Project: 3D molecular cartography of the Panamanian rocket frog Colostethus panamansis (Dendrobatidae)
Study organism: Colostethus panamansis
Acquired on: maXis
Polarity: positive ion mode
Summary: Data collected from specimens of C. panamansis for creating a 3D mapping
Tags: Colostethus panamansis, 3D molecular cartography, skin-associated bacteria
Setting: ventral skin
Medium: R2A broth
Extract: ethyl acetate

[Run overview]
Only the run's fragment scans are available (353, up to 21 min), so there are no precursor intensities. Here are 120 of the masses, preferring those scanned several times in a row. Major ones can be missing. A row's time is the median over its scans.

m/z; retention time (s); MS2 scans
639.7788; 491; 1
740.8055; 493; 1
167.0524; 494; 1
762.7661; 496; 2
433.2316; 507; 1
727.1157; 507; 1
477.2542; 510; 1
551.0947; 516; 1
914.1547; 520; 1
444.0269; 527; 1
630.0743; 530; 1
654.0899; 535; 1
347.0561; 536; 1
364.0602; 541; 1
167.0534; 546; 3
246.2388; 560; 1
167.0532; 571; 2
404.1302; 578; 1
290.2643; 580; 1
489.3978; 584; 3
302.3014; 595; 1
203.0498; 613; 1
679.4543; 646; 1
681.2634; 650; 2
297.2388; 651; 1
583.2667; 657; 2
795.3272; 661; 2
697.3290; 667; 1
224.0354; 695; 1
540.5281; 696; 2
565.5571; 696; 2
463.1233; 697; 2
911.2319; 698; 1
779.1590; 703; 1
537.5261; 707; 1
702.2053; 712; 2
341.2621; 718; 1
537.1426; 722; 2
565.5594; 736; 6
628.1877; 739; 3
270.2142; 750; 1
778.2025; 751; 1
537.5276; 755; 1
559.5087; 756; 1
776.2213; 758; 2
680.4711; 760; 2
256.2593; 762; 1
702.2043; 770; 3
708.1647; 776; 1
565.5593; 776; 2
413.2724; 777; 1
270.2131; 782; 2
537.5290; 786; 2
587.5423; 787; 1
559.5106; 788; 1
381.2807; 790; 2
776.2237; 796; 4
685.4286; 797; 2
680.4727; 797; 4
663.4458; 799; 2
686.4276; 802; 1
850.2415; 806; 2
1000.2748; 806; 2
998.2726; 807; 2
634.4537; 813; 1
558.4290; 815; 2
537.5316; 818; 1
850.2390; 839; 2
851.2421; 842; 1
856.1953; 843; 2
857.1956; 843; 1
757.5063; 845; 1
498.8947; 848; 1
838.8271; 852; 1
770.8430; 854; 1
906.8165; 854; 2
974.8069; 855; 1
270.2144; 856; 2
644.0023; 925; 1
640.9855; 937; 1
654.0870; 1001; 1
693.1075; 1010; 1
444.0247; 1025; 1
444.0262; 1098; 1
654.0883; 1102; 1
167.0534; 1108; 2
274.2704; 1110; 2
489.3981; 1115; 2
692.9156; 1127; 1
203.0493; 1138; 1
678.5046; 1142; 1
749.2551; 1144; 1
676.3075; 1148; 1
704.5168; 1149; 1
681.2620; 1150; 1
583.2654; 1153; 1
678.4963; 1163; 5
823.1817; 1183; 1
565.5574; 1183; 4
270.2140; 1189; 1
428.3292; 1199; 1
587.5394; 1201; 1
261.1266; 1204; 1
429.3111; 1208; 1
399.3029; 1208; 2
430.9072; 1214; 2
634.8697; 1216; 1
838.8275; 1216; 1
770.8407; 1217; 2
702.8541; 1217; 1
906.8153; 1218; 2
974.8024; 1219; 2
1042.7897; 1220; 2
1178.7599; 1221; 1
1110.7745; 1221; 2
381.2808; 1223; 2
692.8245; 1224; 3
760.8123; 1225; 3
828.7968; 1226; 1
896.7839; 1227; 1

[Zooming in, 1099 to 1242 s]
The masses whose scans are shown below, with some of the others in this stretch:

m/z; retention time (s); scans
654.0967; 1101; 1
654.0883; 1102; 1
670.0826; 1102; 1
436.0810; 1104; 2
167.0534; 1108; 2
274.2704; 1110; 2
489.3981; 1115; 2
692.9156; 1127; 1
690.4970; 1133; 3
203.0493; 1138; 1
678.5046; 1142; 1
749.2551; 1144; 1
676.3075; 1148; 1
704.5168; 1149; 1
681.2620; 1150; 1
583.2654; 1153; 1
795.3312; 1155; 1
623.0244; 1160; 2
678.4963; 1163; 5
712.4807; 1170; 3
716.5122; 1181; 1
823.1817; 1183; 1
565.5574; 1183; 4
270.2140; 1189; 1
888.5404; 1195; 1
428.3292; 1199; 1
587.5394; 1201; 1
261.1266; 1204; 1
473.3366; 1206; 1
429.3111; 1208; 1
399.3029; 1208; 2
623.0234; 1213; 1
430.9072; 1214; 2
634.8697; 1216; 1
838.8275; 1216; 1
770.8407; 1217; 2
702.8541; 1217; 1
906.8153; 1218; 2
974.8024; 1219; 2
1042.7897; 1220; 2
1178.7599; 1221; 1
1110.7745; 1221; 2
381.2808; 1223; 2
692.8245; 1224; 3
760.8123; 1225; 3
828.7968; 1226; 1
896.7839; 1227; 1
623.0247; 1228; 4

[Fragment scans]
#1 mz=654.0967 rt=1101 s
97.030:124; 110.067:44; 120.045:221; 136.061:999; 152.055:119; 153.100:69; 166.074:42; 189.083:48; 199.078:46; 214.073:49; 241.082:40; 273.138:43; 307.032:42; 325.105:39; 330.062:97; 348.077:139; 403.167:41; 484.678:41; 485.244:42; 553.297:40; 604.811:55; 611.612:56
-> Likely formula C19H25N7O15P2 ([M+H]+, ion C19H26N7O15P2+). Estimated probability 0.74.
Chance of each structure for C19H25N7O15P2 [M+H]+:
  Nc1ncnc2c1ncn2C1OC(CO)C(OP(=O)(O)OCC2OC(n3ccc(=O)[nH]c3=O)C(O)C2OP(=O)(O)O)C1O, p=22%
  Nc1ncnc2c1ncn2C1OC(COP(=O)(O)OP(=O)(O)OCC2OC(n3ccc(=O)[nH]c3=O)C(O)C2O)C(O)C1O, p=7%
  Nc1ncnc2c1ncn2C1OC(COP(=O)(OCC2OC(n3ccc(=O)[nH]c3=O)C(O)C2O)OP(=O)(O)O)C(O)C1O, p=5%
  Nc1ncnc2c1ncn2C1OC(COP(=O)(O)O)C(OP(=O)(O)OCC2OC(n3ccc(=O)[nH]c3=O)C(O)C2O)C1O, p=3%
  Nc1ncnc2c1ncn2C1OC(COP(=O)(O)OC2C(CO)OC(n3ccc(=O)[nH]c3=O)C2OP(=O)(O)O)C(O)C1O, p=3%
  not listed, p=60%
Peaks:
  97.030 C5H5O2+

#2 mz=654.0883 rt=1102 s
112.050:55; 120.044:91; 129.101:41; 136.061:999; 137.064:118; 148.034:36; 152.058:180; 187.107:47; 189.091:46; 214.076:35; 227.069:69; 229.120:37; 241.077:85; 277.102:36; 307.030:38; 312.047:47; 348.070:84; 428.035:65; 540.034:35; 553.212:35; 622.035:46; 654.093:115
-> Tentative composition C19H26N7O15P2+. A better scan would help confirm this. Estimated probability 0.72.
Chance of each structure for C19H25N7O15P2 [M+H]+:
  Nc1ncnc2c1ncn2C1OC(CO)C(OP(=O)(O)OCC2OC(n3ccc(=O)[nH]c3=O)C(O)C2OP(=O)(O)O)C1O, p=14%
  Nc1ncnc2c1ncn2C1OC(COP(=O)(O)OP(=O)(O)OCC2OC(n3ccc(=O)[nH]c3=O)C(O)C2O)C(O)C1O, p=4%
  Nc1ncnc2c1ncn2C1OC(COP(=O)(OCC2OC(n3ccc(=O)[nH]c3=O)C(O)C2O)OP(=O)(O)O)C(O)C1O, p=3%
  not listed, p=79%
Peaks:
  129.101 C6H13N2O+
  654.093 C19H26N7O15P2+ (precursor)

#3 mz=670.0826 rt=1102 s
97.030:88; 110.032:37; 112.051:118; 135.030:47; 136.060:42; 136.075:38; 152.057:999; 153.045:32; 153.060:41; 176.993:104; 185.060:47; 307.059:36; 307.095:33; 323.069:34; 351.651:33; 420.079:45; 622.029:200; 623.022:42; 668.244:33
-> Tentative composition C19H26N7O16P2+. A better scan would help confirm this. Estimated probability 0.70.
Chance of each structure for C19H25N7O16P2 [M+H]+:
  Nc1nc2c(ncn2C2OC(CO)C(OP(=O)(O)OCC3OC(n4ccc(=O)[nH]c4=O)C(O)C3OP(=O)(O)O)C2O)c(=O)[nH]1, p=23%
  Nc1nc2c(ncn2C2OC(COP(=O)(O)OP(=O)(O)OCC3OC(n4ccc(=O)[nH]c4=O)C(O)C3O)C(O)C2O)c(=O)[nH]1, p=5%
  Nc1nc2c(ncn2C2OC(COP(=O)(O)O)C(OP(=O)(O)OCC3OC(n4ccc(=O)[nH]c4=O)C(O)C3O)C2O)c(=O)[nH]1, p=4%
  Nc1nc2c(ncn2C2OC(COP(=O)(OCC3OC(n4ccc(=O)[nH]c4=O)C(O)C3O)OP(=O)(O)O)C(O)C2O)c(=O)[nH]1, p=3%
  Nc1nc2c(ncn2C2OC(COP(=O)(O)O)C(O)C2OP(=O)(O)OCC2OC(n3ccc(=O)[nH]c3=O)C(O)C2O)c(=O)[nH]1, p=3%
  not listed, p=62%
Peaks:
  97.030 C5H5O2+
  622.029 C17H18N7O15P2+

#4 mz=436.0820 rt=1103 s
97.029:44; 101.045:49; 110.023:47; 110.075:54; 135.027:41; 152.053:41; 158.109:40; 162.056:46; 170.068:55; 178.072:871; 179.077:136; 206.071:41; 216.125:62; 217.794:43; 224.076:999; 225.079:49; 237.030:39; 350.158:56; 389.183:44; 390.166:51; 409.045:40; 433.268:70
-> [M+H]+ of C13H18N5O10P; a weak lead is CC(Nc1nc2c(ncn2C2OC(COP(=O)(O)O)C(O)C2O)c(=O)[nH]1)C(=O)O or something close to it. A better scan would help confirm this. Estimated probability 0.66.
Chance of each structure for C13H18N5O10P [M+H]+:
  CC(Nc1nc2c(ncn2C2OC(COP(=O)(O)O)C(O)C2O)c(=O)[nH]1)C(=O)O, p=27%
  CC(Nc1nc2c(ncn2C2OC(COP(=O)(O)O)C(O)C2O)c(=O)[nH]1)OC=O, p=6%
  CC(O)C(=O)Nc1nc2c(ncn2C2OC(COP(=O)(O)O)C(O)C2O)c(=O)[nH]1, p=5%
  not listed, p=62%
Peaks:
  97.029 C5H5O2+
  110.023 C5H4NO2+
  162.056 C9H8NO2+

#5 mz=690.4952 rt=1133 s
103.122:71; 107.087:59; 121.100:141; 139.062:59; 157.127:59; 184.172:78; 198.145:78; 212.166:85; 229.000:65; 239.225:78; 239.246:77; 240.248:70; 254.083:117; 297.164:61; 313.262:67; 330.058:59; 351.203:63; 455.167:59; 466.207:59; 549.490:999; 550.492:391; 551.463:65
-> Low-mass fragments fit 107.087 C8H11+, 103.122 C5H15N2+.

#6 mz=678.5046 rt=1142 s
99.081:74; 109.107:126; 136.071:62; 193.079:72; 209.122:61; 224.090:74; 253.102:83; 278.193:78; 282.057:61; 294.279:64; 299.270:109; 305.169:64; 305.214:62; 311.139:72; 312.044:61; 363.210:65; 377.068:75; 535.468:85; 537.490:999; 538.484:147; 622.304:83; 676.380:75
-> [M+H]+ of PE 31:0, C36H72NO8P (rule-based lipid annotation).
Peaks:
  99.081 C6H11O+
  224.090 C11H14NO4+
  294.279 C19H36NO+
  299.270 C22H35+
  311.139 C16H24O4P+
  537.490 C34H65O4+
  538.484 C33H64NO4+

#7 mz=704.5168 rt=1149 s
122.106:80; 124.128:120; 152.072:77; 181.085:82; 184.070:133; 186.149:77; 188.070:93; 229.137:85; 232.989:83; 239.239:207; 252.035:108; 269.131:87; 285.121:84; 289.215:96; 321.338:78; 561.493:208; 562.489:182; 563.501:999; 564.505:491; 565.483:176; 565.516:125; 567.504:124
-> Tentative composition C38H75NO8P+. Estimated probability 0.57.
Peaks:
  152.072 C8H10NO2+
  181.085 C10H13O3+
  186.149 C10H20NO2+
  239.239 C16H31O+
  289.215 C19H29O2+
  561.493 C36H65O4+
  563.501 C36H67O4+
  565.483 C35H65O5+
  567.504 C35H67O5+

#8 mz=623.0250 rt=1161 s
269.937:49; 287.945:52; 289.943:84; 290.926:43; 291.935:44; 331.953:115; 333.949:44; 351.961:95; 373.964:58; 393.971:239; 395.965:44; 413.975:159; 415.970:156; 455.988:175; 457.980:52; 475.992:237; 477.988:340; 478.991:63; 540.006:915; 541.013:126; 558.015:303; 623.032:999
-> Likely inorganic or metal-containing ion. Estimated probability 0.80.

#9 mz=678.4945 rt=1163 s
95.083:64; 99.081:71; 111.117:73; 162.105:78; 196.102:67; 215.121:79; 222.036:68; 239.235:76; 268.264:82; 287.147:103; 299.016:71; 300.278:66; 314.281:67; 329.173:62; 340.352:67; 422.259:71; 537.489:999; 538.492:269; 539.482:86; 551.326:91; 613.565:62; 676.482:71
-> Low-mass fragments fit 111.117 C8H15+.

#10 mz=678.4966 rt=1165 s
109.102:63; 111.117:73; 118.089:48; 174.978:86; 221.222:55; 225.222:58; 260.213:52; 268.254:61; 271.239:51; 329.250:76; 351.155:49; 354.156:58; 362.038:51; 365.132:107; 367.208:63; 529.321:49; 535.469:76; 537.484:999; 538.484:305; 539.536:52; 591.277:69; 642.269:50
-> Low-mass fragments fit 111.117 C8H15+, 109.102 C8H13+. Candidate ion formulas, none certain: C36H72NO8S+, score 0.11.

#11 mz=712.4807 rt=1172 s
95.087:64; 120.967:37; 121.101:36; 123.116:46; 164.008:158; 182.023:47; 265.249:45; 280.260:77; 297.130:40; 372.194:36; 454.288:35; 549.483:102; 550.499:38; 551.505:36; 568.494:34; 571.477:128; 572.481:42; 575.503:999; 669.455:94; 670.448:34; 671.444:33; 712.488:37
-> A weak lead: PE 32:1, C37H72NO8P, [M+Na]+. A better scan would help confirm this. Estimated probability 0.69.
Peaks:
  95.087 C7H11+
  164.008 C2H8NNaO4P+
  265.249 C16H34NaO+
  280.260 C16H35NNaO+
  571.477 C32H69NaO4P+
  575.503 C35H68NaO4+
  712.488 C37H72NNaO8P+ (precursor)

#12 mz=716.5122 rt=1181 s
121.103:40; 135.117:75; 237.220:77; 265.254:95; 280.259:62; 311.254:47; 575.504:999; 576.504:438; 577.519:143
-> Composition C39H75NO8P+; not identified further. Estimated probability 1.00. Likely class: Glycerophospholipids.
Peaks:
  135.117 C10H15+
  237.220 C16H29O+
  265.254 C18H33O+
  575.504 C37H67O4+
  577.519 C37H69O4+

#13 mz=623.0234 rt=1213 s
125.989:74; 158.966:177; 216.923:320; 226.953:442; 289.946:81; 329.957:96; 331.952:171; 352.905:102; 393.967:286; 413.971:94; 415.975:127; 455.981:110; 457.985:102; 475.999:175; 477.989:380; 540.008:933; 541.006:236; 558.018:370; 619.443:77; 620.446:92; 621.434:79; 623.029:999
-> Likely inorganic or metal-containing ion. A better scan would help confirm this. Estimated probability 0.78.

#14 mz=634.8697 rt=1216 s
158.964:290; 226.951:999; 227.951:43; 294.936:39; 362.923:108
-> Likely inorganic or metal-containing ion. Estimated probability 0.80.

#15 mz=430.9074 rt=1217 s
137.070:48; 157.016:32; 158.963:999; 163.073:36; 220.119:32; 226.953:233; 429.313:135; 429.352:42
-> Likely inorganic or metal-containing ion. Estimated probability 0.80.

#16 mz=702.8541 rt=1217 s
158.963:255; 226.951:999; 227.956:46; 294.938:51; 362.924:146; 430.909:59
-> Reads as salt cluster ion (C7H14O21P2Na9+). Estimated probability 0.82.

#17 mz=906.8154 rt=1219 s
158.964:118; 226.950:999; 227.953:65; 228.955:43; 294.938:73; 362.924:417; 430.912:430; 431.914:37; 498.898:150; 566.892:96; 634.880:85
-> Reads as salt cluster ion (C13H13O26Na14+). Estimated probability 0.90.

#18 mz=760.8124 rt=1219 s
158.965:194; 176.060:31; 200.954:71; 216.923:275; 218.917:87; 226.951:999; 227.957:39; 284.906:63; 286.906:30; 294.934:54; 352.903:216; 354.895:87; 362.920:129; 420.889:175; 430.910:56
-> Reads as salt cluster ion (C10H10O20ClNa12+). Estimated probability 0.61.

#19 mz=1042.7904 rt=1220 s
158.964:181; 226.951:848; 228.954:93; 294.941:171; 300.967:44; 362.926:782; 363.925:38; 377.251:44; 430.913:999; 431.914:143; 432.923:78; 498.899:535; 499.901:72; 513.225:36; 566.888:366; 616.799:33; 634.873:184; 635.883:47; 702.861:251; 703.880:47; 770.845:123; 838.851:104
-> Reads as salt cluster ion (C15H13O28F3Na15+). Estimated probability 0.95.

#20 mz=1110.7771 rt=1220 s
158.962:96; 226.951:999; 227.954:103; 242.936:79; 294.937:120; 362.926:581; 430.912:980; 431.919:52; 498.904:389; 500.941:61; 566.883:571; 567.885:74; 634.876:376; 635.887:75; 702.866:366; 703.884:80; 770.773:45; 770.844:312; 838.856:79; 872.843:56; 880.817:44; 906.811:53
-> Reads as salt cluster ion (C16H12O28F6Na15+). Estimated probability 0.90.

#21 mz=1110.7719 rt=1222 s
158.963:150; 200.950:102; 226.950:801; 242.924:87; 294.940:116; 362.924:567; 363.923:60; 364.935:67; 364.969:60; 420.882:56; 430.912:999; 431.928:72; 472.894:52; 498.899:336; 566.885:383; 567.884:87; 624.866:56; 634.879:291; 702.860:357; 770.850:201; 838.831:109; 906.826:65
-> Reads as salt cluster ion (C15H19O32Na14K2+). Estimated probability 0.72.

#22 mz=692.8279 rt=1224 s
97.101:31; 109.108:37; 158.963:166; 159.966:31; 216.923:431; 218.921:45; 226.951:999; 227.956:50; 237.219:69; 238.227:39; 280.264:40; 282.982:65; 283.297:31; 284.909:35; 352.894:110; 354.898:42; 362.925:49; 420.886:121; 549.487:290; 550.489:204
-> Likely inorganic or metal-containing ion. Estimated probability 0.80.

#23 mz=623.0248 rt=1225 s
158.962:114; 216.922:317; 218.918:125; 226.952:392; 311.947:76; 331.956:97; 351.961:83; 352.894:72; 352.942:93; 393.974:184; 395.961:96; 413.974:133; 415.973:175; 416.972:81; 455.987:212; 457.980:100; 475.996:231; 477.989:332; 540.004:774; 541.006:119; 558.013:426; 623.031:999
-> Likely inorganic or metal-containing ion. A better scan would help confirm this. Estimated probability 0.78.

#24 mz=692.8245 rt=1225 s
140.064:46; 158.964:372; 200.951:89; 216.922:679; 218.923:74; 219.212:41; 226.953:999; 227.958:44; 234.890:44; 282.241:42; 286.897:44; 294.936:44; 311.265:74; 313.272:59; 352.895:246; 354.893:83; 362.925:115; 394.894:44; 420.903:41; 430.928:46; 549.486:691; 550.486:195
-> Likely inorganic or metal-containing ion. Estimated probability 0.80.

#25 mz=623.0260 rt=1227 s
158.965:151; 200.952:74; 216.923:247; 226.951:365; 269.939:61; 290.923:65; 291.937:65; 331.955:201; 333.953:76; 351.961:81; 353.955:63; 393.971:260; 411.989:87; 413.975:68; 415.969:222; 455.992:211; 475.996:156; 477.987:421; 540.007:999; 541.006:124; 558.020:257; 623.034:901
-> Likely inorganic or metal-containing ion. Estimated probability 0.80.

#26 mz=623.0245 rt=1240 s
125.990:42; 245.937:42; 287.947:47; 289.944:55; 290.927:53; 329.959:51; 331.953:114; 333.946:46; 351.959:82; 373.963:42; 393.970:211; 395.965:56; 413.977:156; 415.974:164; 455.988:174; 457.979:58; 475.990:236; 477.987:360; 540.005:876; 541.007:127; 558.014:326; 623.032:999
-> Likely inorganic or metal-containing ion. Estimated probability 0.80.

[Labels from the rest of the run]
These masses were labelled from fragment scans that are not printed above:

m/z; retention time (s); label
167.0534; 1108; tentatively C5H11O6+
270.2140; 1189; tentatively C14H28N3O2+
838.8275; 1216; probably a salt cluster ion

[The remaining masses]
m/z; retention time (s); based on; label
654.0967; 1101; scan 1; probably C19H25N7O15P2 [M+H]+
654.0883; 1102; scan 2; tentatively C19H26N7O15P2+
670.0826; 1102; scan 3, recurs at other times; tentatively C19H26N7O16P2+ (perhaps background, or a peak's tail)
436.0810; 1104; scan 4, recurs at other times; tentatively CC(Nc1nc2c(ncn2C2OC(COP(=O)(O)O)C(O)C2O)c(=O)[nH]1)C(=O)O or an isomer, C13H18N5O10P [M+H]+ (perhaps background, or a peak's tail)
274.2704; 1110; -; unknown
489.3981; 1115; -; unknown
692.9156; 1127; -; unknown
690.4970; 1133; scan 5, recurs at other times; unknown (perhaps background, or a peak's tail)
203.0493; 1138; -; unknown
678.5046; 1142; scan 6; PE 31:0, C36H72NO8P [M+H]+
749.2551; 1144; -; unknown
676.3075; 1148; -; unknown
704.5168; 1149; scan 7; tentatively C38H75NO8P+
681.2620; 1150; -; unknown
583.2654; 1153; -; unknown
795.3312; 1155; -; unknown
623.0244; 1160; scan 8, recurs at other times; probably an inorganic or metal-containing ion (perhaps background, or a peak's tail)
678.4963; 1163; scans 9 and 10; unknown
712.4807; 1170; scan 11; tentatively PE 32:1, C37H72NO8P [M+Na]+
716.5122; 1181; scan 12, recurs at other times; C39H75NO8P+ (perhaps background, or a peak's tail)
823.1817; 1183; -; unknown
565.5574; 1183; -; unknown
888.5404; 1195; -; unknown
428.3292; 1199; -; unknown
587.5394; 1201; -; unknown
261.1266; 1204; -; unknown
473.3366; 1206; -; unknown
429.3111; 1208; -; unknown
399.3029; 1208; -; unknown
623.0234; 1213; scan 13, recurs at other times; probably an inorganic or metal-containing ion (perhaps background, or a peak's tail)
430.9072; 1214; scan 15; probably an inorganic or metal-containing ion
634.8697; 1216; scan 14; probably an inorganic or metal-containing ion
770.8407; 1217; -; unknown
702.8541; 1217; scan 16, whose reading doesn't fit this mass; unknown
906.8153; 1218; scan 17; probably a salt cluster ion
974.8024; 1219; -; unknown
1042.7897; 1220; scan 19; probably a salt cluster ion
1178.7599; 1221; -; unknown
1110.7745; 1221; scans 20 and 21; probably a salt cluster ion
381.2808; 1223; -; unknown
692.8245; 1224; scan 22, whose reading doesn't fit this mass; unknown
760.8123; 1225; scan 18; probably a salt cluster ion
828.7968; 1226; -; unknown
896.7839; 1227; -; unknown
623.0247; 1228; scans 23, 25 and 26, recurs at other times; probably an inorganic or metal-containing ion (perhaps background, or a peak's tail)